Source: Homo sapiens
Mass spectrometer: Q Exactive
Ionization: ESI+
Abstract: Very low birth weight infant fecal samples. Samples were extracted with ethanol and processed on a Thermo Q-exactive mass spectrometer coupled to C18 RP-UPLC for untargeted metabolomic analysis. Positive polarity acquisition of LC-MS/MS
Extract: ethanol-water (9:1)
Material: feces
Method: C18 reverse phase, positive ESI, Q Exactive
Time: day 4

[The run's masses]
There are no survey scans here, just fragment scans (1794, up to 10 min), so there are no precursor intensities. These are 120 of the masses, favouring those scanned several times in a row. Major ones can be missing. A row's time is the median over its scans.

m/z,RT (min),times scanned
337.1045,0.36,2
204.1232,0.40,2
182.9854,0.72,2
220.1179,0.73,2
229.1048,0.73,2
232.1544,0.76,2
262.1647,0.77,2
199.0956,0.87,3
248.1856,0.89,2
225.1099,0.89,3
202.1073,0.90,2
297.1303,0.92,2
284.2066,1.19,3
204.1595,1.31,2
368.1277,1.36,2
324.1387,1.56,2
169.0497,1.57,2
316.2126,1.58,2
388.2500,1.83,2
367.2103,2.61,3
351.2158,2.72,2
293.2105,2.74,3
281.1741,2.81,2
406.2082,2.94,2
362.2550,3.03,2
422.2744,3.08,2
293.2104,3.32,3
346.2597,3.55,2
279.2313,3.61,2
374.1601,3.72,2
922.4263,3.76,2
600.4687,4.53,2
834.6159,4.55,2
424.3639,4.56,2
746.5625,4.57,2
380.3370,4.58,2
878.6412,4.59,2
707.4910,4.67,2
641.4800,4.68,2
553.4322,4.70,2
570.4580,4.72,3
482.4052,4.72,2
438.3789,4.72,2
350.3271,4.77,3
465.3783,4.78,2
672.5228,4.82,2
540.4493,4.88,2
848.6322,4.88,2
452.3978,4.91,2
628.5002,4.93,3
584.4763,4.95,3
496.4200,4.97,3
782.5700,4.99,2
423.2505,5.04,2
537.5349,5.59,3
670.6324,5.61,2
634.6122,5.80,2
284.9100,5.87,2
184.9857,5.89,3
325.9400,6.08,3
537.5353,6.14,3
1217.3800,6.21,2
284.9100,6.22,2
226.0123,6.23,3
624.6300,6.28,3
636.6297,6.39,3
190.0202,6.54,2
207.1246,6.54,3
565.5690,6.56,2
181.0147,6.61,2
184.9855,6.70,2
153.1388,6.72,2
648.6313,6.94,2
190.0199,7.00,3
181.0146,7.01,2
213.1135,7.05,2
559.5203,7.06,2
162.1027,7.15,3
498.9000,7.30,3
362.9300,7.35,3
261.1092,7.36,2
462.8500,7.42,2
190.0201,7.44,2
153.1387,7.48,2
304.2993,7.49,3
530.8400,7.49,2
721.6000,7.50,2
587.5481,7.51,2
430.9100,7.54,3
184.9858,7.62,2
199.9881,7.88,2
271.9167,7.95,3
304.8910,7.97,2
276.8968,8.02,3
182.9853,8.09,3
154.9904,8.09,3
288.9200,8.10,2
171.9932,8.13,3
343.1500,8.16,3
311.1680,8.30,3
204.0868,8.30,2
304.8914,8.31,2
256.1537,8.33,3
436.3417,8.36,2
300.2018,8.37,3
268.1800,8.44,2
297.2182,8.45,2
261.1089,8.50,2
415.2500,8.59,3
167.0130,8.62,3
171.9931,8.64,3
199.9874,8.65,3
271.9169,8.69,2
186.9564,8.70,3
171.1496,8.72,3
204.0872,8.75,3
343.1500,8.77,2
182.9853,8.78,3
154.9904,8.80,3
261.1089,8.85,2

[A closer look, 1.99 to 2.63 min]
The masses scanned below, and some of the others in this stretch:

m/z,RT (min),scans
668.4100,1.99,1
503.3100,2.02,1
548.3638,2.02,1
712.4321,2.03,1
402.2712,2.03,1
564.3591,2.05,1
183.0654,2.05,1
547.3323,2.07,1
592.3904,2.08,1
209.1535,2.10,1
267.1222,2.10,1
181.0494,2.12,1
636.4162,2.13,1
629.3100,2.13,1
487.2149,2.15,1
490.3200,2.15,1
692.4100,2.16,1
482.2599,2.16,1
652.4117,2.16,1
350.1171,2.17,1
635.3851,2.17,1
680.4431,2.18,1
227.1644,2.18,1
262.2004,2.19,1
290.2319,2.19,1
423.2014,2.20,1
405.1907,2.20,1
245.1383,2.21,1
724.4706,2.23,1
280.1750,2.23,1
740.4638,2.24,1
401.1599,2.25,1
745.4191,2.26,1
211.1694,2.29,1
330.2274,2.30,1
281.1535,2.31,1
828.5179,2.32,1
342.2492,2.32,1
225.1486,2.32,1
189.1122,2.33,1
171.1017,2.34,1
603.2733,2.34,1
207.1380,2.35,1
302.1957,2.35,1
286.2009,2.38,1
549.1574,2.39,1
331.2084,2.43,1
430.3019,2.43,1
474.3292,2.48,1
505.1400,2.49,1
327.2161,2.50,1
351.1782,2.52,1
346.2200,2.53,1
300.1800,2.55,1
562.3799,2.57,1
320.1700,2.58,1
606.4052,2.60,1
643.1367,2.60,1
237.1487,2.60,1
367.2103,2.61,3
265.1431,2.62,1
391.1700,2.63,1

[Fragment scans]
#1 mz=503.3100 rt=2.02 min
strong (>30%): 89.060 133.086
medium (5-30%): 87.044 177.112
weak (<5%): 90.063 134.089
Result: [M+H]+ of undecaethylene glycol (C22H46O12); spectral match. OCCOCCOCCOCCOCCOCCOCCOCCOCCOCCOCCO

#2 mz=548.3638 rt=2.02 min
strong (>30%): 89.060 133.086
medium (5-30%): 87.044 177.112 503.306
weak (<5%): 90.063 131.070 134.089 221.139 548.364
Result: Likely formula C24H50O12 ([M+NH4]+, ion C24H54NO12+). Likely class: Organooxygen compounds.
Structure candidates for C24H50O12 [M+NH4]+, most likely first:
  CCOCCOCCOCCOCCOCCOCCOCCOCCOCCOCCOCCO (in silico) (0.13)
  other (0.87)

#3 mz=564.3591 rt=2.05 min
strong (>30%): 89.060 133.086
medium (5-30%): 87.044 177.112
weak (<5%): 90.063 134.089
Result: Level 2: dodecaethylene glycol | C24H50O13 | [M+NH4]+ | C(COCCO)OCCOCCOCCOCCOCCOCCOCCOCCOCCOCCO

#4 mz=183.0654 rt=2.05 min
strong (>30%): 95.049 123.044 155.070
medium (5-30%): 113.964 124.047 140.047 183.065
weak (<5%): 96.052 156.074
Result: Likely formula C9H10O4 ([M+H]+, ion C9H11O4+).
Structure candidates for C9H10O4 [M+H]+, most likely first:
  Syringaldehyde, COc1cc(C=O)cc(OC)c1O (0.29)
  5-hydroxy-2,4-dimethoxybenzaldehyde, COc1cc(OC)c(C=O)cc1O (0.03)
  4-hydroxy-2,5-dimethoxybenzaldehyde, COc1cc(C=O)c(OC)cc1O (0.03)
  other (0.65)

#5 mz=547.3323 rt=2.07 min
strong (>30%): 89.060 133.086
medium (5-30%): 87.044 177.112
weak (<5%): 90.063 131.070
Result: Appears at about the same time as scan 3, and the two masses fit one molecule, C24H50O13, as [M+NH4]+ there and [M+H]+ here. [M+H]+ of C24H50O13, probably dodecaethylene glycol, OCCOCCOCCOCCOCCOCCOCCOCCOCCOCCOCCOCCO. Likely class: Organooxygen compounds.
Structure candidates for C24H50O13 [M+H]+, most likely first:
  dodecaethylene glycol, OCCOCCOCCOCCOCCOCCOCCOCCOCCOCCOCCOCCO (0.84)
  other (0.16)

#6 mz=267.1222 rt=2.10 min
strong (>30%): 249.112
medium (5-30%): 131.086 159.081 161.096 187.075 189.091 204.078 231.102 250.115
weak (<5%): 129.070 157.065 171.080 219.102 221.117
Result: Likely formula C14H18O5 ([M+H]+, ion C14H19O5+).

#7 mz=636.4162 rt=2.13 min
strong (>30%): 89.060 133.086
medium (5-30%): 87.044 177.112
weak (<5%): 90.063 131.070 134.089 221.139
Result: Likely formula C28H58O14 ([M+NH4]+, ion C28H62NO14+). Likely class: Organooxygen compounds.
Structure candidates for C28H58O14 [M+NH4]+, most likely first:
  CCOCCOCCOCCOCCOCCOCCOCCOCCOCCOCCOCCOCCOCCO (0.19)
  OCCOCCOCCOCCOCCOCCOCCCCOCCOCCOCCOCCOCCOCCO (in silico) (0.13)
  other (0.68)

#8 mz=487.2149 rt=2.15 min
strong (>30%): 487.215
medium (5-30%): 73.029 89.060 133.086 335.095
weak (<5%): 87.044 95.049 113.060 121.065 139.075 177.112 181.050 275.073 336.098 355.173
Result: Likely formula C21H36O11 ([M+Na]+, ion C21H36NaO11+).

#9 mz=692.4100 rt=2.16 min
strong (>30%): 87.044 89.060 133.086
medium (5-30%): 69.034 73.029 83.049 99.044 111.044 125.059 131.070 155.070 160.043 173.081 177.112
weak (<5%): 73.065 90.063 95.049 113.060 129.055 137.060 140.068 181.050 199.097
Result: Likely formula C30H58O16 ([M+NH4]+, ion C30H62NO16+).

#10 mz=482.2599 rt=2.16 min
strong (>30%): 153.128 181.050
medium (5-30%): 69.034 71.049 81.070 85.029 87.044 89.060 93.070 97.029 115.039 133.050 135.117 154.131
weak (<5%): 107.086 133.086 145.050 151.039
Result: Comes out with scan 8, and together they fit one molecule, C21H36O11, as [M+Na]+ there and [M+NH4]+ here. That would make the ion C21H40NO11+.
Structure candidates for C21H36O11 [M+NH4]+, most likely first:
  C=CC1(C)CCC(C(C)(C)OC2OC(COC3OCC(O)(CO)C3O)C(O)C(O)C2O)O1 (0.13)
  CC1(C)C2CCC(O)(COC3OC(COC4OCC(O)(CO)C4O)C(O)C(O)C3O)C1C2 (0.04)
  CC1(C)OC2(C)CCC1CC2OC1OC(COC2OCC(O)(CO)C2O)C(O)C(O)C1O (0.04)
  Linalool oxide D 3-[apiosyl-(1->6)-glucoside], C=CC1(C)CCC(OC2OC(COC3OCC(O)(CO)C3O)C(O)C(O)C2O)C(C)(C)O1 (0.04)
  other (0.75)

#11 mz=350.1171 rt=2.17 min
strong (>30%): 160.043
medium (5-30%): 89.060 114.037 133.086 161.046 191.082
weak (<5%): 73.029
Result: Likely formula C16H19N3O4S ([M+H]+, ion C16H20N3O4S+).

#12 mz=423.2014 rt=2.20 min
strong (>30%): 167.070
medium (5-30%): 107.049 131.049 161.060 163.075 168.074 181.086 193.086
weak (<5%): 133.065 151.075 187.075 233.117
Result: Tentatively 5,5'-Dimethoxysecoisolariciresinol, COc1cc(CC(CO)C(CO)Cc2cc(OC)c(O)c(OC)c2)cc(OC)c1O (C22H30O8, [M+H]+). Likely class: Dibenzylbutane lignans.
Structure candidates for C22H30O8 [M+H]+, most likely first:
  5,5'-Dimethoxysecoisolariciresinol, COc1cc(CC(CO)C(CO)Cc2cc(OC)c(O)c(OC)c2)cc(OC)c1O (0.56)
  COc1cc(CC(O)C(O)CC(O)CCc2cc(OC)c(O)c(OC)c2)ccc1O (0.04)
  other (0.40)

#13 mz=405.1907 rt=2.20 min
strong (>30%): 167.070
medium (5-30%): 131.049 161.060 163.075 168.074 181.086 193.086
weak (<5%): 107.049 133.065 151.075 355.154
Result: Elutes with scan 12, and the two masses fit one molecule, C22H30O8, as [M+H]+ there and [M+H-H2O]+ here. So this ion is probably C22H29O7+.

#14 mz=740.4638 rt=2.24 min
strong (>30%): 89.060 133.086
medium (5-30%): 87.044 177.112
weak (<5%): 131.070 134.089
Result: [M+NH4]+ of C32H66O17, probably HO-PEG16-OH, OCCOCCOCCOCCOCCOCCOCCOCCOCCOCCOCCOCCOCCOCCOCCOCCO. Likely class: Organooxygen compounds.
Structure candidates for C32H66O17 [M+NH4]+, most likely first:
  HO-PEG16-OH, OCCOCCOCCOCCOCCOCCOCCOCCOCCOCCOCCOCCOCCOCCOCCOCCO (0.84)
  other (0.16)

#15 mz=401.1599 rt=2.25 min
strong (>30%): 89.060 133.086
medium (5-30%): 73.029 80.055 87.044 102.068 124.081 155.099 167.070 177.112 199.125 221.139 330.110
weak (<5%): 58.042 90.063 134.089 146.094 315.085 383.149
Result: Likely formula C22H24O7 ([M+H]+, ion C22H25O7+).

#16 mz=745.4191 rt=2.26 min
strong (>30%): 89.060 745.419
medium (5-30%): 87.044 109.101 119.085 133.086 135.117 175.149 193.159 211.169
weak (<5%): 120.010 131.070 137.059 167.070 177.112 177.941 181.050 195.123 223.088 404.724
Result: Elutes with scan 14, and the two masses fit one molecule, C32H66O17, as [M+NH4]+ there and [M+Na]+ here. Tentatively HO-PEG16-OH, OCCOCCOCCOCCOCCOCCOCCOCCOCCOCCOCCOCCOCCOCCOCCOCCO (C32H66O17, [M+Na]+). This scan alone may not settle the call.
Structure candidates for C32H66O17 [M+Na]+, most likely first:
  HO-PEG16-OH, OCCOCCOCCOCCOCCOCCOCCOCCOCCOCCOCCOCCOCCOCCOCCOCCO (0.57)
  CCOC(O)COCCOCCOCCOCCOCCOCCOCCOCCOCCOCCOCCOCCOCCOCCO (0.04)
  other (0.39)

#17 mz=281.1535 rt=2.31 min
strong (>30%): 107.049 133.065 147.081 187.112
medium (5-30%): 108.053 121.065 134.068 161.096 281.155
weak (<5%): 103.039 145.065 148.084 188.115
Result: The ion is C19H21O2+.

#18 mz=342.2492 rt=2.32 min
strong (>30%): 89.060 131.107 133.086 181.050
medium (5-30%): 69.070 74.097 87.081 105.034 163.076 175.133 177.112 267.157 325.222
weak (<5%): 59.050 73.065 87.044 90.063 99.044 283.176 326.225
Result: Likely formula C15H32O7 ([M+NH4]+, ion C15H36NO7+).
Structure candidates for C15H32O7 [M+NH4]+, most likely first:
  CCCOCCOCCOCCOCCOCCOCCO (0.38)
  CC(C)OCCOCCOCCOCCOCCOCCO (0.04)
  other (0.58)

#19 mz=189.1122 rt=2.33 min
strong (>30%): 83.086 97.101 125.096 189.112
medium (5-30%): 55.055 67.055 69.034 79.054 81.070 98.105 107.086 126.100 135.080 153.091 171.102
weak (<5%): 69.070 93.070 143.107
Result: Likely formula C9H16O4 ([M+H]+, ion C9H17O4+). Likely class: Fatty Acyls.
Structure candidates for C9H16O4 [M+H]+, most likely first:
  Azelaic acid, O=C(O)CCCCCCCC(=O)O (0.26)
  3-ethylheptanedioic acid, CCC(CCCC(=O)O)CC(=O)O (0.03)
  3,4-dimethylheptanedioic acid, CC(CCC(=O)O)C(C)CC(=O)O (0.03)
  other (0.68)

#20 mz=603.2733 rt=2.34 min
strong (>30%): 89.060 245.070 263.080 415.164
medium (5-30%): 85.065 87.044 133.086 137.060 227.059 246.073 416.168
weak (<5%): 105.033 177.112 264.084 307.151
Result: Fragments with one fitting formula: 89.060 C4H9O2+, 87.044 C4H7O2+. Often a marker: 89.060 (polyethylene glycol unit); isomers are possible.

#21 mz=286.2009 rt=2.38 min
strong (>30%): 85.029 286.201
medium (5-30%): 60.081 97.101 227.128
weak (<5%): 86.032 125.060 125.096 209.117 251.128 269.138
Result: The ion is C15H28NO4+.

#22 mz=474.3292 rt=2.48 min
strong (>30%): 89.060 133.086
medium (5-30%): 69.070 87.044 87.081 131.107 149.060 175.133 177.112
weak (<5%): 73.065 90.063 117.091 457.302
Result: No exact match. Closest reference: undecaethylene glycol, OCCOCCOCCOCCOCCOCCOCCOCCOCCOCCOCCO ([M+NH4]+ 520.3328), shifted by -46.0055 (-CH2O2). Likely C21H44O10, observed as [M+NH4]+. The formula is firmer than the structure.

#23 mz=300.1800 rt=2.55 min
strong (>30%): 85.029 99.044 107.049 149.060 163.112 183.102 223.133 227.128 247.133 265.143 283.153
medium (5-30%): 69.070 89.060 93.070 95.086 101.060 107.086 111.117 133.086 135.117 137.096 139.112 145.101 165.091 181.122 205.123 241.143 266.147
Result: [M+H]+ of CAR 8:2;O, C15H25NO5 (rule-based lipid annotation).

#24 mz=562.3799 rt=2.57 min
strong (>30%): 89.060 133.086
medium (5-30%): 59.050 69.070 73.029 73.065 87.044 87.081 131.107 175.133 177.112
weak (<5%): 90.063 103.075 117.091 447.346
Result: Likely formula C25H52O12 ([M+NH4]+, ion C25H56NO12+). Likely class: Organooxygen compounds.
Structure candidates for C25H52O12 [M+NH4]+, most likely first:
  CCCOCCOCCOCCOCCOCCOCCOCCOCCOCCOCCOCCO (0.43)
  CC(C)OCCOCCOCCOCCOCCOCCOCCOCCOCCOCCOCCO (0.24)
  other (0.33)

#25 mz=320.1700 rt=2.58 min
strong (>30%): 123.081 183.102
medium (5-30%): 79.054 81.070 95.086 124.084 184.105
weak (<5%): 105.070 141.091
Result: Likely formula C14H22O7 ([M+NH4]+, ion C14H26NO7+).
Structure candidates for C14H22O7 [M+NH4]+, most likely first:
  (3,4-diacetyloxy-5,6-dimethyloxan-2-yl)methyl acetate, CC(=O)OCC1OC(C)C(C)C(OC(C)=O)C1OC(C)=O (0.10)
  CC(=O)OCC1OC(C)C(OC(C)=O)C(OC(C)=O)C1C (0.03)
  other (0.87)

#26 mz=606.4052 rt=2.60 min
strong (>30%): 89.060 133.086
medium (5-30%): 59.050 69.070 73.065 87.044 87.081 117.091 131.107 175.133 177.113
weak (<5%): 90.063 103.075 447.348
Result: Likely formula C27H56O13 ([M+NH4]+, ion C27H60NO13+). Likely class: Organooxygen compounds.
Structure candidates for C27H56O13 [M+NH4]+, most likely first:
  CCCOCCOCCOCCOCCOCCOCCOCCOCCOCCOCCOCCOCCO (0.28)
  CC(C)OCCOCCOCCOCCOCCOCCOCCOCCOCCOCCOCCOCCO (0.24)
  other (0.48)

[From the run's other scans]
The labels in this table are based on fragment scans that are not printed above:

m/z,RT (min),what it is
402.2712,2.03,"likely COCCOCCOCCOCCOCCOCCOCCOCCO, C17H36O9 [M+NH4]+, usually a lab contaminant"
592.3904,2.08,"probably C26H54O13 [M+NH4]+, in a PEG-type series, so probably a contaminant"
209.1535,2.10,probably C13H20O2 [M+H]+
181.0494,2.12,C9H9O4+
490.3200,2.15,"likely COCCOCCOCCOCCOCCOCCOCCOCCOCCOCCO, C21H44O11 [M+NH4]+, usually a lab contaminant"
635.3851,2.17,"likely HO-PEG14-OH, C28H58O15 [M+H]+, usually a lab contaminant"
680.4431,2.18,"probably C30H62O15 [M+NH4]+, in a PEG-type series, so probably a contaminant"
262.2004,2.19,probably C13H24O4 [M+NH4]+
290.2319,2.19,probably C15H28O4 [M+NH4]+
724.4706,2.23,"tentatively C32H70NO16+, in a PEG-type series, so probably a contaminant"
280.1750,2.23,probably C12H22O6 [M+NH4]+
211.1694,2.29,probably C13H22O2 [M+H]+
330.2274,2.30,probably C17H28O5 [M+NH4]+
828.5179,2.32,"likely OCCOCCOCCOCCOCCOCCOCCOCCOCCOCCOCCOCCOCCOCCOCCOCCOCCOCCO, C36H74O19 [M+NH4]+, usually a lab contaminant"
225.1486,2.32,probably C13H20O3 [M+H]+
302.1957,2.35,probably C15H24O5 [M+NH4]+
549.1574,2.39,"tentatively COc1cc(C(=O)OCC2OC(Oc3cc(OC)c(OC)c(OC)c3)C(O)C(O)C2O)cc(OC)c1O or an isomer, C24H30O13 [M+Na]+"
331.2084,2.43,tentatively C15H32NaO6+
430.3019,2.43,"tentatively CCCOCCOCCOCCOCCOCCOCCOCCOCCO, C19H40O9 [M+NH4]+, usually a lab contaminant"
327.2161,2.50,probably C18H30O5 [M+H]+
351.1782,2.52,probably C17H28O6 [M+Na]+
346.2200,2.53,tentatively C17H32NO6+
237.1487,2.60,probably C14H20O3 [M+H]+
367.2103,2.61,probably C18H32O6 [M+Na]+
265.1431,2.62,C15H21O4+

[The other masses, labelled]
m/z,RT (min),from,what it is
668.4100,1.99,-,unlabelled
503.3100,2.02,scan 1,"putatively undecaethylene glycol, C22H46O12 [M+H]+, usually a lab contaminant"
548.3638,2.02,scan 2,"probably C24H50O12 [M+NH4]+, in a PEG-type series, so probably a contaminant"
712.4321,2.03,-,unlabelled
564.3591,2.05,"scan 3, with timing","probably [M+NH4]+ of the molecule that gives 547.3323 (likely dodecaethylene glycol), usually a lab contaminant"
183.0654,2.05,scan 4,probably C9H10O4 [M+H]+
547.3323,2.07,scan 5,"likely dodecaethylene glycol, C24H50O13 [M+H]+, usually a lab contaminant"
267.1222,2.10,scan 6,probably C14H18O5 [M+H]+
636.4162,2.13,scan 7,"probably C28H58O14 [M+NH4]+, in a PEG-type series, so probably a contaminant"
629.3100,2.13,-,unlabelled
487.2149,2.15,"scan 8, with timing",probably [M+Na]+ of the molecule that gives 482.2599 (C21H36O11)
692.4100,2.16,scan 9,probably C30H58O16 [M+NH4]+
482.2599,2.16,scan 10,probably C21H36O11 [M+NH4]+
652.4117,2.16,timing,"probably [M+NH4]+ of the molecule that gives 635.3851 (likely HO-PEG14-OH), usually a lab contaminant"
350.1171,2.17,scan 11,probably C16H19N3O4S [M+H]+
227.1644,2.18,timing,probably [M+H-H2O]+ of the molecule that gives 262.2004 (C13H24O4)
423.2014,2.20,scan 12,"tentatively 5,5'-Dimethoxysecoisolariciresinol, C22H30O8 [M+H]+"
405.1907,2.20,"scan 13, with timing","probably [M+H-H2O]+ of the molecule that gives 423.2014 (tentatively 5,5'-Dimethoxysecoisolariciresinol)"
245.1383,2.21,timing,probably [M+H-H2O]+ of the molecule that gives 280.1750 (C12H22O6)
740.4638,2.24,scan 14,"likely HO-PEG16-OH, C32H66O17 [M+NH4]+, usually a lab contaminant"
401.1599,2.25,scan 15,probably C22H24O7 [M+H]+
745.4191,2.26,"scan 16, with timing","probably [M+Na]+ of the molecule that gives 740.4638 (likely HO-PEG16-OH), usually a lab contaminant"
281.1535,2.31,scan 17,C19H21O2+
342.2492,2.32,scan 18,probably C15H32O7 [M+NH4]+
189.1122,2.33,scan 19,probably C9H16O4 [M+H]+
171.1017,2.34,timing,probably [M+H-H2O]+ of the molecule that gives 189.1122 (C9H16O4)
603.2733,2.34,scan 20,unlabelled
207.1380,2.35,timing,probably [M+H-H2O]+ of the molecule that gives 225.1486 (C13H20O3)
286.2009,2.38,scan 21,C15H28NO4+
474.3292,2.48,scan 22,probably C21H44O10 [M+NH4]+
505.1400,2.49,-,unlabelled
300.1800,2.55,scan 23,"CAR 8:2;O, C15H25NO5 [M+H]+"
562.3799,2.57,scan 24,probably C25H52O12 [M+NH4]+
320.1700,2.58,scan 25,probably C14H22O7 [M+NH4]+
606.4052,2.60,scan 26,probably C27H56O13 [M+NH4]+
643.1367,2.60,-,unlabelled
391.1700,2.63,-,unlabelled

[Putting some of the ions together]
- At 2.07 min, 2 masses probably come from one molecule, likely dodecaethylene glycol (C24H50O13), usually a lab contaminant: 547.3323 [M+H]+ and 564.3591 [M+NH4]+.
- At 2.16 min, 2 masses probably come from one molecule, C21H36O11: 482.2599 [M+NH4]+ and 487.2149 [M+Na]+.
- At 2.17 min, 2 masses probably come from one molecule, likely HO-PEG14-OH (C28H58O15), usually a lab contaminant: 635.3851 [M+H]+ and 652.4117 [M+NH4]+.
- At 2.19 min, 2 masses probably come from one molecule, C13H24O4: 262.2004 [M+NH4]+ and 227.1644 [M+H-H2O]+.
- At 2.20 min, 2 masses probably come from one molecule, tentatively 5,5'-Dimethoxysecoisolariciresinol (C22H30O8): 423.2014 [M+H]+ and 405.1907 [M+H-H2O]+.
- At 2.23 min, 2 masses probably come from one molecule, C12H22O6: 280.1750 [M+NH4]+ and 245.1383 [M+H-H2O]+.
- At 2.24 min, 2 masses probably come from one molecule, likely HO-PEG16-OH (C32H66O17), usually a lab contaminant: 740.4638 [M+NH4]+ and 745.4191 [M+Na]+.
- At 2.32 min, 2 masses probably come from one molecule, C13H20O3: 225.1486 [M+H]+ and 207.1380 [M+H-H2O]+.
- At 2.33 min, 2 masses probably come from one molecule, C9H16O4: 189.1122 [M+H]+ and 171.1017 [M+H-H2O]+.